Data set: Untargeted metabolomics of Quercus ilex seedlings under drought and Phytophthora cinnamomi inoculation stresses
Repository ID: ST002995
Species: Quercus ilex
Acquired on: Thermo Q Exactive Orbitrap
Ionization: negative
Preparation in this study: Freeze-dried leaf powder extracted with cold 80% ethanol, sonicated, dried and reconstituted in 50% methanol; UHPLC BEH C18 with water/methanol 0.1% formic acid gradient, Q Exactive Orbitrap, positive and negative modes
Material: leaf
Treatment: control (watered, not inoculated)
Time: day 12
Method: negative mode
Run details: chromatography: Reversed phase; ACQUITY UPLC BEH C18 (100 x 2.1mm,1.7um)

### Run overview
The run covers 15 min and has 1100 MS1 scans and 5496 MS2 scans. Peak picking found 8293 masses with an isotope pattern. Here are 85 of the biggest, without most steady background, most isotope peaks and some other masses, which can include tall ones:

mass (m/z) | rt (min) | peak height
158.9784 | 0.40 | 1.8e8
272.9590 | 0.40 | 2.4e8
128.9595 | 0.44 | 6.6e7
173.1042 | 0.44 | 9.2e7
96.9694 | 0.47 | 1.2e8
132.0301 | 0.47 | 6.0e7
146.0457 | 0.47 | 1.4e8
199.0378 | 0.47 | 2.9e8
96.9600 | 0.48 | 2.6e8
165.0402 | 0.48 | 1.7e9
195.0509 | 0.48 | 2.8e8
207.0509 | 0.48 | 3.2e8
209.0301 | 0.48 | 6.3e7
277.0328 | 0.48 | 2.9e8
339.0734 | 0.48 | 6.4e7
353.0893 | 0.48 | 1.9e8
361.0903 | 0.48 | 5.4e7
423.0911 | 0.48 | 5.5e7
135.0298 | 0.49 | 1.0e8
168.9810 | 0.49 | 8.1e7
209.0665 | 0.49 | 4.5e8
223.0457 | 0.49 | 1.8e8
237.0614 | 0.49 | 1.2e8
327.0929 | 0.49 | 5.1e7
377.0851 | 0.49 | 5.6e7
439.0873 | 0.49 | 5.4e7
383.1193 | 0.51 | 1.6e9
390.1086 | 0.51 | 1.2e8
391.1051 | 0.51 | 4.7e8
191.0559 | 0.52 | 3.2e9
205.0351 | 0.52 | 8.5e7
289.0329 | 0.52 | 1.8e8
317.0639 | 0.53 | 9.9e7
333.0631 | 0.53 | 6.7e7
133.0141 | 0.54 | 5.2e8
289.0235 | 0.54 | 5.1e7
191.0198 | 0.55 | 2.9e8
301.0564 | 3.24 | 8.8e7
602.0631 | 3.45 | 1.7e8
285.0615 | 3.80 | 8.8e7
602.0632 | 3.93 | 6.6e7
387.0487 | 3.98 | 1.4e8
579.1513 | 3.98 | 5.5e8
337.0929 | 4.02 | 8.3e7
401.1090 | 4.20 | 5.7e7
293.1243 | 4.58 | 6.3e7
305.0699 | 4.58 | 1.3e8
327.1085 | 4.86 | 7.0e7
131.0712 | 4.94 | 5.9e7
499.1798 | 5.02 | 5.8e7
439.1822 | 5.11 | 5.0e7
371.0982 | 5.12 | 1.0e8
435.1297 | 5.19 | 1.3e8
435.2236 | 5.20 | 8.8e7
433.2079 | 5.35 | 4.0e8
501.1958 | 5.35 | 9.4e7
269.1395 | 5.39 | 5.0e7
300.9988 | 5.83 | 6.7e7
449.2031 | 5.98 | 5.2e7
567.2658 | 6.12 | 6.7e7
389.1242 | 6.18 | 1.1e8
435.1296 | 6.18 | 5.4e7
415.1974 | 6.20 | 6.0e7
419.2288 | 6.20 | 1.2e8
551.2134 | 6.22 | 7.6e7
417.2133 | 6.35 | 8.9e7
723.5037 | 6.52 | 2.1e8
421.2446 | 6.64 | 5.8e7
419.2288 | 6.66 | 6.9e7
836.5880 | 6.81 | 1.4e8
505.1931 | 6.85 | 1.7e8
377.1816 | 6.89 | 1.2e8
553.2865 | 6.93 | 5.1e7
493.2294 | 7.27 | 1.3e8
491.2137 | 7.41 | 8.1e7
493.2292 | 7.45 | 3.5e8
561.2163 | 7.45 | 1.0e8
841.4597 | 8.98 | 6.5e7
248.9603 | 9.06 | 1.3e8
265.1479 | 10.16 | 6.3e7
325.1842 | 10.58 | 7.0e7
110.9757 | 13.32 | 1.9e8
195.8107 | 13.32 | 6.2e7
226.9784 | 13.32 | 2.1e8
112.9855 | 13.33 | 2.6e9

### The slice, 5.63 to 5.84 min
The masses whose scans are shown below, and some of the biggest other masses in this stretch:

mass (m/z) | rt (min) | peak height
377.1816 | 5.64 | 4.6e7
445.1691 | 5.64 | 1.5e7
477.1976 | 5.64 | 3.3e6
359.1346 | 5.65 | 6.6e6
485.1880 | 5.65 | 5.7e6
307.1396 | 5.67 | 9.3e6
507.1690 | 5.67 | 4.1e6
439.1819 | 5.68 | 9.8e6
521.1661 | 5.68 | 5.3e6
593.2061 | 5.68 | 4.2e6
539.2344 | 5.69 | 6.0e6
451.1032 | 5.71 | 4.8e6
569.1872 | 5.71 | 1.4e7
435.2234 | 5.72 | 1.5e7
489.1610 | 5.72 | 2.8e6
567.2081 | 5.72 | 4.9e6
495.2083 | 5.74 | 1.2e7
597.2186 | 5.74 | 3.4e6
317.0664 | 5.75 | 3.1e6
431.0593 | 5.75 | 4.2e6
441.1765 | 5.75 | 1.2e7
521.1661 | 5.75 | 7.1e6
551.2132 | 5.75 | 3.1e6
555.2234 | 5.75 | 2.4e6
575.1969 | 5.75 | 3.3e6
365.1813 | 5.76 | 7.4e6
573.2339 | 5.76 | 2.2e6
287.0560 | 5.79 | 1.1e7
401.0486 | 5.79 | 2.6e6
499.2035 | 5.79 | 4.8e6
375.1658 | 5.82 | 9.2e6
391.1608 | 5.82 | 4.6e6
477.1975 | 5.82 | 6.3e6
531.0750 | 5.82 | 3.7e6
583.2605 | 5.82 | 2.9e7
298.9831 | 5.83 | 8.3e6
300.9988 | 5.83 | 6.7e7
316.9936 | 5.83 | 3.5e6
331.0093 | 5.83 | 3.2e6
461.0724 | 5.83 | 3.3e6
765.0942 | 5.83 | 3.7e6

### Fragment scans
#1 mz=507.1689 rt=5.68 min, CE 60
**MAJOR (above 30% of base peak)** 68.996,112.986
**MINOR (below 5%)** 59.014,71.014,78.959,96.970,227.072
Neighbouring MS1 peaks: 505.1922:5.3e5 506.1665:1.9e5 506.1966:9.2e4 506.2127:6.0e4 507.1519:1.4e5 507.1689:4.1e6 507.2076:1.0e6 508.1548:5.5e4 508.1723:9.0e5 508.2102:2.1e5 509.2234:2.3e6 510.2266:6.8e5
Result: Tentative composition C19H32NaO14-. This ion alone may not settle the call.
Peak formulas, by exact mass:
  112.986 C2H2NaO4-
  68.996 CH2NaO2-

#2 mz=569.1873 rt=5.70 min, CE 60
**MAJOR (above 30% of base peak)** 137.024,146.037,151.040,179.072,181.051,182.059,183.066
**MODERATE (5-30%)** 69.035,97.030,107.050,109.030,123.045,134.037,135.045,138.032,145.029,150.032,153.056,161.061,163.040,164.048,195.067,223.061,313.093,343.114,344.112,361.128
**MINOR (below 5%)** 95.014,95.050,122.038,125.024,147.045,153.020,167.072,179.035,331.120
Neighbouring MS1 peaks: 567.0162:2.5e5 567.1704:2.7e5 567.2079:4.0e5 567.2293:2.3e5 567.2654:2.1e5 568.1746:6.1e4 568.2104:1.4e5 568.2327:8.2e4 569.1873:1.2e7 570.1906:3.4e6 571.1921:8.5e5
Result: Ion formula C26H33O14-; adduct and structure open.
Peak formulas, by exact mass:
  344.112 C15H20O9-•
  313.093 C14H17O8-
  223.061 C11H11O5-
  195.067 C10H11O4-
  183.066 C9H11O4-
  182.059 C9H10O4-•
  181.051 C9H9O4-
  179.072 C10H11O3-
  164.048 C9H8O3-•
  163.040 C9H7O3-
  161.061 C10H9O2-
  153.056 C8H9O3-
  153.020 C7H5O4-
  151.040 C8H7O3-
  147.045 C9H7O2-
  146.037 C9H6O2-•
  145.029 C9H5O2-
  138.032 C7H6O3-•
  137.024 C7H5O3-
  135.045 C8H7O2-
  123.045 C7H7O2-
  109.030 C6H5O2-
  107.050 C7H7O-
  97.030 C5H5O2-
  95.050 C6H7O-
  69.035 C4H5O-

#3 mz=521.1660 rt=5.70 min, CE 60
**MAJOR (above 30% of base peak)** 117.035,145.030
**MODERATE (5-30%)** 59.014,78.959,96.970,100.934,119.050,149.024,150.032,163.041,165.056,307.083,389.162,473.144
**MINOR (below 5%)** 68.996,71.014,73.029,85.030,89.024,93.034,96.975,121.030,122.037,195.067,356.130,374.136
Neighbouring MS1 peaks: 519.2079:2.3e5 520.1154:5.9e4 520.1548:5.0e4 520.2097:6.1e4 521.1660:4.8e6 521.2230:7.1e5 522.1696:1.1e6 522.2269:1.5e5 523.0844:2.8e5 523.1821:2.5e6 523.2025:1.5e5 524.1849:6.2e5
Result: Ion C25H29O12-, likely [M-H]- of C25H30O12; structure open.
Peak formulas, by exact mass:
  389.162 C21H25O7- loss of C4H4O5
  307.083 C15H15O7-
  195.067 C10H11O4-
  165.056 C9H9O3-
  163.041 C9H7O3-
  150.032 C8H6O3-•
  149.024 C8H5O3-
  145.030 C9H5O2-
  119.050 C8H7O-
  117.035 C8H5O-
  59.014 C2H3O2-

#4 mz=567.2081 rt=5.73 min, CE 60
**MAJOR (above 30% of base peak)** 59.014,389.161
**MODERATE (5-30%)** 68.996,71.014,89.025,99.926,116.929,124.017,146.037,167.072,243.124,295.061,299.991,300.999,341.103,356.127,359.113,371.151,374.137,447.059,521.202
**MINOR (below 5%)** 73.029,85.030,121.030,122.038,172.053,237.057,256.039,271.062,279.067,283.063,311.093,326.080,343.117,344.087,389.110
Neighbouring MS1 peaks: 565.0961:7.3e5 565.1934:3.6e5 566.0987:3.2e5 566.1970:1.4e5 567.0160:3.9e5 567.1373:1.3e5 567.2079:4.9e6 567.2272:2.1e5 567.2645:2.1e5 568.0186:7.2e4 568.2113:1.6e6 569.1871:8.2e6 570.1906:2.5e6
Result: Ion formula C27H35O13-; adduct and structure open.
Peak formulas, by exact mass:
  521.202 C26H33O11- loss of CH2O2
  389.161 C21H25O7- loss of C6H10O6
  389.110 C16H21O11- loss of C11H14O2
  374.137 C20H22O7-•
  371.151 C21H23O6- loss of C6H12O7
  359.113 C19H19O7-
  341.103 C19H17O6-
  295.061 C17H11O5-
  271.062 C15H11O5-
  243.124 C12H19O5-
  167.072 C9H11O3-
  89.025 C3H5O3-
  73.029 C3H5O2-
  71.014 C3H3O2-
  59.014 C2H3O2-

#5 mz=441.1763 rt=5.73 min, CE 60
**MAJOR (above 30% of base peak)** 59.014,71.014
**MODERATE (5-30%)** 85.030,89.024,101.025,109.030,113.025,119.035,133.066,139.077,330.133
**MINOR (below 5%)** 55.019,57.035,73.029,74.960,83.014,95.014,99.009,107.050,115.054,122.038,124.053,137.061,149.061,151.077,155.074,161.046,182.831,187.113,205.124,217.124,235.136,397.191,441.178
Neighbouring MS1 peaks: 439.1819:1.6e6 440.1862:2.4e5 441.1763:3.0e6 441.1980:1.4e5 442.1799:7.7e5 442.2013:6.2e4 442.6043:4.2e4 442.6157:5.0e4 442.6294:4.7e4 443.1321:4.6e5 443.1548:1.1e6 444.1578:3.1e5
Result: Ion C21H29O10-, likely [M-H]- of C21H30O10; structure open. Likely class: Prenol lipids.
Peak formulas, by exact mass:
  441.178 C21H29O10- precursor
  330.133 C15H22O8-•
  139.077 C8H11O2-
  133.066 C9H9O-
  119.035 C4H7O4-
  113.025 C5H5O3-
  109.030 C6H5O2-
  101.025 C4H5O3-
  89.024 C3H5O3-
  85.030 C4H5O2-
  71.014 C3H3O2-
  59.014 C2H3O2-
Chance of each structure for C21H30O10 [M-H]-:
  CC(C=CC1(O)C(C)=CC(=O)CC1(C)COC1OC(CO)C(O)C(O)C1O)=CC(=O)O, p=0.46
  CC(C=CC1(O)C(COC2OC(CO)C(O)C(O)C2O)=CC(=O)CC1(C)C)=CC(=O)O, p=0.11
  other, p=0.43

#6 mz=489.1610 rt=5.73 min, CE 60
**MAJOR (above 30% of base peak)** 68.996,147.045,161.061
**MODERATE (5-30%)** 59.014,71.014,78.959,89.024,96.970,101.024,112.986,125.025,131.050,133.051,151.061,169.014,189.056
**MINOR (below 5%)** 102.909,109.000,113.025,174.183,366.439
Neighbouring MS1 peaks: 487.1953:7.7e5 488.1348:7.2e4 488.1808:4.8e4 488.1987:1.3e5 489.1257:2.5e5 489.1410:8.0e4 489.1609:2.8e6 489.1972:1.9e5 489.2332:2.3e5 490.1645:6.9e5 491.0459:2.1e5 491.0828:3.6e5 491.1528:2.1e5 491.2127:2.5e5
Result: Small ions: 133.051 C5H9O4-, 131.050 C9H7O-, 125.025 C6H5O3-, 101.024 C4H5O3-, 89.024 C3H5O3-, 71.014 C3H3O2-, 59.014 C2H3O2-.

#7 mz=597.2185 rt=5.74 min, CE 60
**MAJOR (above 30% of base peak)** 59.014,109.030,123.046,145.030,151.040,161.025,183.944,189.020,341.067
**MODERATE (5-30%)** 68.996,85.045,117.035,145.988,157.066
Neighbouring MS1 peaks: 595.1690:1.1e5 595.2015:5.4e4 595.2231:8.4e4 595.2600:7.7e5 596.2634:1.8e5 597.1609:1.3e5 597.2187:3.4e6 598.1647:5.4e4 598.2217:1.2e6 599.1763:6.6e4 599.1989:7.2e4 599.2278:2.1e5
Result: Tentative composition C28H37O14-. A better scan would help confirm this.
Peak formulas, by exact mass:
  161.025 C9H5O3-
  157.066 C11H9O-
  151.040 C8H7O3-
  145.030 C9H5O2-
  123.046 C7H7O2-
  117.035 C8H5O-
  109.030 C6H5O2-
  59.014 C2H3O2-

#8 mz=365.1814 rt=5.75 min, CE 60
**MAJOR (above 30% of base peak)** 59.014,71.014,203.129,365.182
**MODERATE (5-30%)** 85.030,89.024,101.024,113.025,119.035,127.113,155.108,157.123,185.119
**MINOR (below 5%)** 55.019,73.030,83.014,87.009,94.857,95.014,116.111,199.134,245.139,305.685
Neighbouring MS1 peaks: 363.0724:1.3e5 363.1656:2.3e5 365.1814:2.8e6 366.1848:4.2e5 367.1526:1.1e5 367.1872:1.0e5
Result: Ion formula C16H29O9-; adduct and structure open.
Peak formulas, by exact mass:
  365.182 C16H29O9- precursor
  203.129 C10H19O4- loss of C6H10O5
  185.119 C10H17O3- loss of C6H12O6
  157.123 C9H17O2-
  155.108 C9H15O2-
  127.113 C8H15O-
  119.035 C4H7O4-
  113.025 C5H5O3-
  101.024 C4H5O3-
  89.024 C3H5O3-
  85.030 C4H5O2-
  71.014 C3H3O2-
  59.014 C2H3O2-

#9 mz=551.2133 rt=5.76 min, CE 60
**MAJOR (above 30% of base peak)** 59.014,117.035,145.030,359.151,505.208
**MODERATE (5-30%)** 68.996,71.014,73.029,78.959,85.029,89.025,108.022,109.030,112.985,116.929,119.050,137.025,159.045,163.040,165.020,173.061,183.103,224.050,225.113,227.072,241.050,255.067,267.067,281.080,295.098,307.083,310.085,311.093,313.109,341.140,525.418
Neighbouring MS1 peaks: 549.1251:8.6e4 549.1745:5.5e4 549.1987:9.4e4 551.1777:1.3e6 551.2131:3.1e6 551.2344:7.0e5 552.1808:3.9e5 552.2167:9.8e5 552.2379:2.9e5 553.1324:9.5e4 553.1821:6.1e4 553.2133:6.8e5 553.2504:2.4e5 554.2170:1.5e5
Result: Ion formula C27H35O12-; adduct and structure open.
Peak formulas, by exact mass:
  505.208 C26H33O10- loss of CH2O2
  359.151 C20H23O6- loss of C7H12O6
  341.140 C20H21O5-
  313.109 C18H17O5-
  311.093 C18H15O5-
  307.083 C15H15O7-
  295.098 C18H15O4-
  267.067 C16H11O4-
  255.067 C15H11O4-
  241.050 C14H9O4-
  227.072 C14H11O3-
  225.113 C12H17O4-
  183.103 C10H15O3-
  173.061 C11H9O2-
  165.020 C8H5O4-
  163.040 C9H7O3-
  159.045 C10H7O2-
  145.030 C9H5O2-
  137.025 C7H5O3-
  119.050 C8H7O-
  117.035 C8H5O-
  109.030 C6H5O2-
  89.025 C3H5O3-
  85.029 C4H5O2-
  73.029 C3H5O2-
  71.014 C3H3O2-
  59.014 C2H3O2-

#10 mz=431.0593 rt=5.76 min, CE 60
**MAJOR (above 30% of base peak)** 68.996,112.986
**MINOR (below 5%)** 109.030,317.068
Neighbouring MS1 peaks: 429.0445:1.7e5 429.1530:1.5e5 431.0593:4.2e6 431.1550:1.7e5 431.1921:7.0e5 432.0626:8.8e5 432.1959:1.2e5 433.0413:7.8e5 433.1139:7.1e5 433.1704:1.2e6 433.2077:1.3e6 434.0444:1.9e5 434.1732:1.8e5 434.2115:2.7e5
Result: Ion C18H14F3O9-, likely [M+CF3COO]- of C16H14O7; structure open. This ion alone may not settle the call.
Peak formulas, by exact mass:
  112.986 C2F3O2-
  68.996 CF3-

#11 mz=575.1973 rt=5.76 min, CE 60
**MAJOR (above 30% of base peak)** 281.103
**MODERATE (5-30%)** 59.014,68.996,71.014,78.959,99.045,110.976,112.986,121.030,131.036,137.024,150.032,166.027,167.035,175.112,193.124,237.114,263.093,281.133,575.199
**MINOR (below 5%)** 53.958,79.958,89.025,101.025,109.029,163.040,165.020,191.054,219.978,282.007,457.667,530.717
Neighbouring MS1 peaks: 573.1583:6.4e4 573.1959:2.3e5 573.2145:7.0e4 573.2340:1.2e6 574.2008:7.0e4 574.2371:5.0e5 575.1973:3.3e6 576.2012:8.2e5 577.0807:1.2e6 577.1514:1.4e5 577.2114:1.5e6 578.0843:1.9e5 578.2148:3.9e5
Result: Tentative composition C25H35O15-.
Peak formulas, by exact mass:
  575.199 C25H35O15- precursor
  281.103 C14H17O6-
  263.093 C14H15O5-
  237.114 C13H17O4-
  193.124 C12H17O2-
  175.112 C12H15O-
  167.035 C8H7O4-
  163.040 C9H7O3-
  137.024 C7H5O3-
  131.036 C5H7O4-
  121.030 C7H5O2-
  109.029 C6H5O2-
  99.045 C5H7O2-
  71.014 C3H3O2-
  59.014 C2H3O2-

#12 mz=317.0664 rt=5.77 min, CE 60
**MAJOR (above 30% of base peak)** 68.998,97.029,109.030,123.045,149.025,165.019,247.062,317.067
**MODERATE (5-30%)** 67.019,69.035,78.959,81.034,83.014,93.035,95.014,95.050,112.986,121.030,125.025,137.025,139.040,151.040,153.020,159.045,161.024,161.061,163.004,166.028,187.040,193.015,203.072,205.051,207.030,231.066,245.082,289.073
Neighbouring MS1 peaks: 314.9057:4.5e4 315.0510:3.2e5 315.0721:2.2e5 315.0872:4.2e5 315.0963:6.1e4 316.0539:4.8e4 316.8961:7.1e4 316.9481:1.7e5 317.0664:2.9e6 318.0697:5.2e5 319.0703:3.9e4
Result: Elutes with scan 10, and the two masses fit one molecule, C16H14O7, as [M+CF3COO]- there and [M-H]- here. The ion is then C16H13O7-.
Peak formulas, by exact mass:
  317.067 C16H13O7- precursor
  289.073 C15H13O6- loss of CO
  247.062 C13H11O5- loss of C3H2O2
  245.082 C14H13O4- loss of C2O3
  231.066 C13H11O4- loss of C3H2O3
  207.030 C10H7O5- loss of C6H6O2
  205.051 C11H9O4- loss of C5H4O3
  203.072 C12H11O3- loss of C4H2O4
  193.015 C9H5O5- loss of C7H8O2
  187.040 C11H7O3- loss of C5H6O4
  166.028 C8H6O4-•
  165.019 C8H5O4- loss of C8H8O3
  161.061 C10H9O2- loss of C6H4O5
  161.024 C9H5O3- loss of C7H8O4
  159.045 C10H7O2- loss of C6H6O5
  153.020 C7H5O4- loss of C9H8O3
  151.040 C8H7O3- loss of C8H6O4
  149.025 C8H5O3- loss of C8H8O4
  139.040 C7H7O3- loss of C9H6O4
  137.025 C7H5O3- loss of C9H8O4
  125.025 C6H5O3- loss of C10H8O4
  123.045 C7H7O2- loss of C9H6O5
  121.030 C7H5O2- loss of C9H8O5
  109.030 C6H5O2-
  97.029 C5H5O2-
  95.050 C6H7O-
  95.014 C5H3O2-
  93.035 C6H5O-
  83.014 C4H3O2-
  81.034 C5H5O-
  69.035 C4H5O-
  68.998 C3HO2-
  67.019 C4H3O-

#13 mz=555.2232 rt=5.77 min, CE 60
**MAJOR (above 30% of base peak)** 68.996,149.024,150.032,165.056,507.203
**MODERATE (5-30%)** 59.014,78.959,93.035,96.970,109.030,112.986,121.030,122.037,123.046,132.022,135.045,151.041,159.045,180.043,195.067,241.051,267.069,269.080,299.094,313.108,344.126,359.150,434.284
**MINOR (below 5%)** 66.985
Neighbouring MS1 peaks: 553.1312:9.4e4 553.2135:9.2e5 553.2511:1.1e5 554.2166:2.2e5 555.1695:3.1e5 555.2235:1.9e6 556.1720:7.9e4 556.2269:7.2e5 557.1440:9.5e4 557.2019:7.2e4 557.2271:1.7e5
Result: Ion C30H35O10-, likely [M-H]- of C30H36O10; structure open.
Peak formulas, by exact mass:
  507.203 C29H31O8- loss of CH4O2
  359.150 C20H23O6- loss of C10H12O4
  313.108 C18H17O5-
  299.094 C17H15O5-
  241.051 C14H9O4-
  195.067 C10H11O4-
  165.056 C9H9O3-
  159.045 C10H7O2-
  151.041 C8H7O3-
  150.032 C8H6O3-•
  149.024 C8H5O3-
  135.045 C8H7O2-
  123.046 C7H7O2-
  122.037 C7H6O2-•
  121.030 C7H5O2-
  109.030 C6H5O2-
  93.035 C6H5O-
  59.014 C2H3O2-

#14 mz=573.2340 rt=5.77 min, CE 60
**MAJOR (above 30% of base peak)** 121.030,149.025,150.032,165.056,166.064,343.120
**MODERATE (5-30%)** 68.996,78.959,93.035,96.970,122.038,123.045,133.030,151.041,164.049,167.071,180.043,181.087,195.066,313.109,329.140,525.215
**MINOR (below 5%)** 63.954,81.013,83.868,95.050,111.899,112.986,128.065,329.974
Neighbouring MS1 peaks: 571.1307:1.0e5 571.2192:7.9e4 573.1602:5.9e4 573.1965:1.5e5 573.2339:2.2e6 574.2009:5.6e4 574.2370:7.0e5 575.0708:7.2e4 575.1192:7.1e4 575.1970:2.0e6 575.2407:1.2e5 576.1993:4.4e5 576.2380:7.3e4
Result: [M-H]- of C30H38O11; best candidate, uncertain: COc1cc(C(O)C(CO)Oc2ccc(C(O)C(CO)Oc3ccc(CCCO)cc3OC)cc2OC)ccc1O. Likely class: Dibenzylbutane lignans.
Peak formulas, by exact mass:
  525.215 C29H33O9- loss of CH4O2
  343.120 C19H19O6-
  329.140 C19H21O5-
  313.109 C18H17O5-
  195.066 C10H11O4-
  181.087 C10H13O3-
  167.071 C9H11O3-
  166.064 C9H10O3-•
  165.056 C9H9O3-
  164.049 C9H8O3-•
  151.041 C8H7O3-
  150.032 C8H6O3-•
  149.025 C8H5O3-
  133.030 C8H5O2-
  123.045 C7H7O2-
  122.038 C7H6O2-•
  121.030 C7H5O2-
  95.050 C6H7O-
  93.035 C6H5O-
Chance of each structure for C30H38O11 [M-H]-:
  COc1cc(C(O)C(CO)Oc2ccc(C(O)C(CO)Oc3ccc(CCCO)cc3OC)cc2OC)ccc1O, p=0.59
  other, p=0.41

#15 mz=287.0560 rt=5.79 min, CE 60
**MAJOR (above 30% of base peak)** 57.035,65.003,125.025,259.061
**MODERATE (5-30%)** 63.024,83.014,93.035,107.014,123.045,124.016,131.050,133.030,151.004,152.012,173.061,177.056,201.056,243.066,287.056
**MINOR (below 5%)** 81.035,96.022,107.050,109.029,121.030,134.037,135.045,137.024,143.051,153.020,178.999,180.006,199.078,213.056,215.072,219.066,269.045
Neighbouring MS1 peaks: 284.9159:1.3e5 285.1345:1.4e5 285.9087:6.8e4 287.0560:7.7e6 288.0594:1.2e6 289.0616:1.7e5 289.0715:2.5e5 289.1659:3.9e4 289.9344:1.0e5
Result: Putatively Dihydrokaempferol (C15H12O6, [M-H]-): O=C1c2c(O)cc(O)cc2OC(c2ccc(O)cc2)C1O. Class: Flavonoids.
Peak formulas, by exact mass:
  287.056 C15H11O6- precursor
  269.045 C15H9O5- loss of H2O
  259.061 C14H11O5- loss of CO
  243.066 C14H11O4- loss of CO2
  215.072 C13H11O3- loss of C2O3
  213.056 C13H9O3- loss of C2H2O3
  201.056 C12H9O3- loss of C3H2O3
  173.061 C11H9O2- loss of C4H2O4
  153.020 C7H5O4- loss of C8H6O2
  152.012 C7H4O4-•
  143.051 C10H7O- loss of C5H4O5
  135.045 C8H7O2- loss of C7H4O4
  133.030 C8H5O2- loss of C7H6O4
  131.050 C9H7O- loss of C6H4O5
  125.025 C6H5O3- loss of C9H6O3
  123.045 C7H7O2- loss of C8H4O4
  121.030 C7H5O2- loss of C8H6O4
  109.029 C6H5O2- loss of C9H6O4
  107.050 C7H7O- loss of C8H4O5
  93.035 C6H5O- (*c1ccc(O)cc1)
  83.014 C4H3O2-
  81.035 C5H5O-
  65.003 C4HO-
  63.024 C5H3-
  57.035 C3H5O-

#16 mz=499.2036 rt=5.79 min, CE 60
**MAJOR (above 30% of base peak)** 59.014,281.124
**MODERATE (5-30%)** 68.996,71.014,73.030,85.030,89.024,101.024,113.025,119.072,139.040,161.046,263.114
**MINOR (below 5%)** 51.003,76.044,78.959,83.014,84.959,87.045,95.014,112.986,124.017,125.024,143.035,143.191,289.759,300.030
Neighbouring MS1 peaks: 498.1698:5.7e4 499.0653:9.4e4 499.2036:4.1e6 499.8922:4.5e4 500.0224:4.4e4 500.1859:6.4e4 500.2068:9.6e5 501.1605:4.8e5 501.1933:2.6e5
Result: Tentative composition C20H35O14-.
Peak formulas, by exact mass:
  281.124 C11H21O8-
  263.114 C11H19O7-
  161.046 C6H9O5-
  139.040 C7H7O3-
  119.072 C5H11O3-
  113.025 C5H5O3-
  101.024 C4H5O3-
  95.014 C5H3O2-
  89.024 C3H5O3-
  85.030 C4H5O2-
  73.030 C3H5O2-
  71.014 C3H3O2-
  59.014 C2H3O2-

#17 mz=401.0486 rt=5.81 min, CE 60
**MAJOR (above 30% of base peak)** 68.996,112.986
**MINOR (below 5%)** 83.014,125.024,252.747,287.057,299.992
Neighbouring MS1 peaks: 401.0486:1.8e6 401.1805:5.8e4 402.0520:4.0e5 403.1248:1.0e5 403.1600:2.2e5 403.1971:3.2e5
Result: Appears at about the same time as scan 15, and the two masses fit one molecule, C15H12O6, as [M-H]- there and [M+CF3COO]- here. So this ion is probably C17H12F3O8-.
Peak formulas, by exact mass:
  112.986 C2F3O2-
  68.996 CF3-

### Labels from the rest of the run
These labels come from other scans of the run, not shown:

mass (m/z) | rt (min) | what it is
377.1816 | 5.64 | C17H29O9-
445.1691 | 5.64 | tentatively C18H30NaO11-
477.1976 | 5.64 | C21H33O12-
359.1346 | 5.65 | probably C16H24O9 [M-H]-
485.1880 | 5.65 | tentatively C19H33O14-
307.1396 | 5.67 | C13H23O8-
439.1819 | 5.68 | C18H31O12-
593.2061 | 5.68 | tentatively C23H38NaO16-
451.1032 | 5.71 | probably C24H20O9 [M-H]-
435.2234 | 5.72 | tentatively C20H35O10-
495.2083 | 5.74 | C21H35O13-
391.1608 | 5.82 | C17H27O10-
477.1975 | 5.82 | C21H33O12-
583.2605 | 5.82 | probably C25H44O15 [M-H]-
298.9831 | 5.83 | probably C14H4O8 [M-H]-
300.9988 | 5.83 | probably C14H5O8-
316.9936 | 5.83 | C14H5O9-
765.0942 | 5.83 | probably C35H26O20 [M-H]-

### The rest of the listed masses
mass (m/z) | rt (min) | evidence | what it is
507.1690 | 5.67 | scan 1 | tentatively C19H32NaO14-
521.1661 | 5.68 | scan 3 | probably C25H30O12 [M-H]-
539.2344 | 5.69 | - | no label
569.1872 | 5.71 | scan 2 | C26H33O14-
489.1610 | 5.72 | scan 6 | no label
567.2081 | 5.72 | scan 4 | C27H35O13-
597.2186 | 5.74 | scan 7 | tentatively C28H37O14-
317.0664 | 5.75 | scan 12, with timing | probably [M-H]- of the molecule that gives 431.0593 (C16H14O7)
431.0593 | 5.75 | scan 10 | probably C16H14O7 [M+CF3COO]-
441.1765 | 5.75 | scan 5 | probably C21H30O10 [M-H]-
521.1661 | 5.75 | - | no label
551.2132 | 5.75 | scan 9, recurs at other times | C27H35O12- (perhaps background, or a peak's tail)
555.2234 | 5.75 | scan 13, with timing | probably [M-H-H2O]- of the molecule that gives 573.2339 (C30H38O11)
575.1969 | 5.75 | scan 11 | tentatively C25H35O15-
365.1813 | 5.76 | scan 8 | C16H29O9-
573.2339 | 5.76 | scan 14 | tentatively COc1cc(C(O)C(CO)Oc2ccc(C(O)C(CO)Oc3ccc(CCCO)cc3OC)cc2OC)ccc1O, C30H38O11 [M-H]-
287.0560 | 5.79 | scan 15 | putatively Dihydrokaempferol, C15H12O6 [M-H]-
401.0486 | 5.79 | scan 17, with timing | probably [M+CF3COO]- of the molecule that gives 287.0560 (putatively Dihydrokaempferol)
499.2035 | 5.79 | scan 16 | tentatively C20H35O14-
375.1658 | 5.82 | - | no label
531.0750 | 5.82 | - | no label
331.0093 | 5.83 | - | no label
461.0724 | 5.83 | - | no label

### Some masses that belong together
- At 5.75 min, 2 masses probably come from one molecule, C16H14O7: 431.0593 [M+CF3COO]- and 317.0664 [M-H]-.
- At 5.76 min, 2 masses probably come from one molecule, tentatively COc1cc(C(O)C(CO)Oc2ccc(C(O)C(CO)Oc3ccc(CCCO)cc3OC)cc2OC)ccc1O (C30H38O11): 573.2339 [M-H]- and 555.2234 [M-H-H2O]-.
- At 5.79 min, 2 masses probably come from one molecule, putatively Dihydrokaempferol (C15H12O6): 287.0560 [M-H]- and 401.0486 [M+CF3COO]-.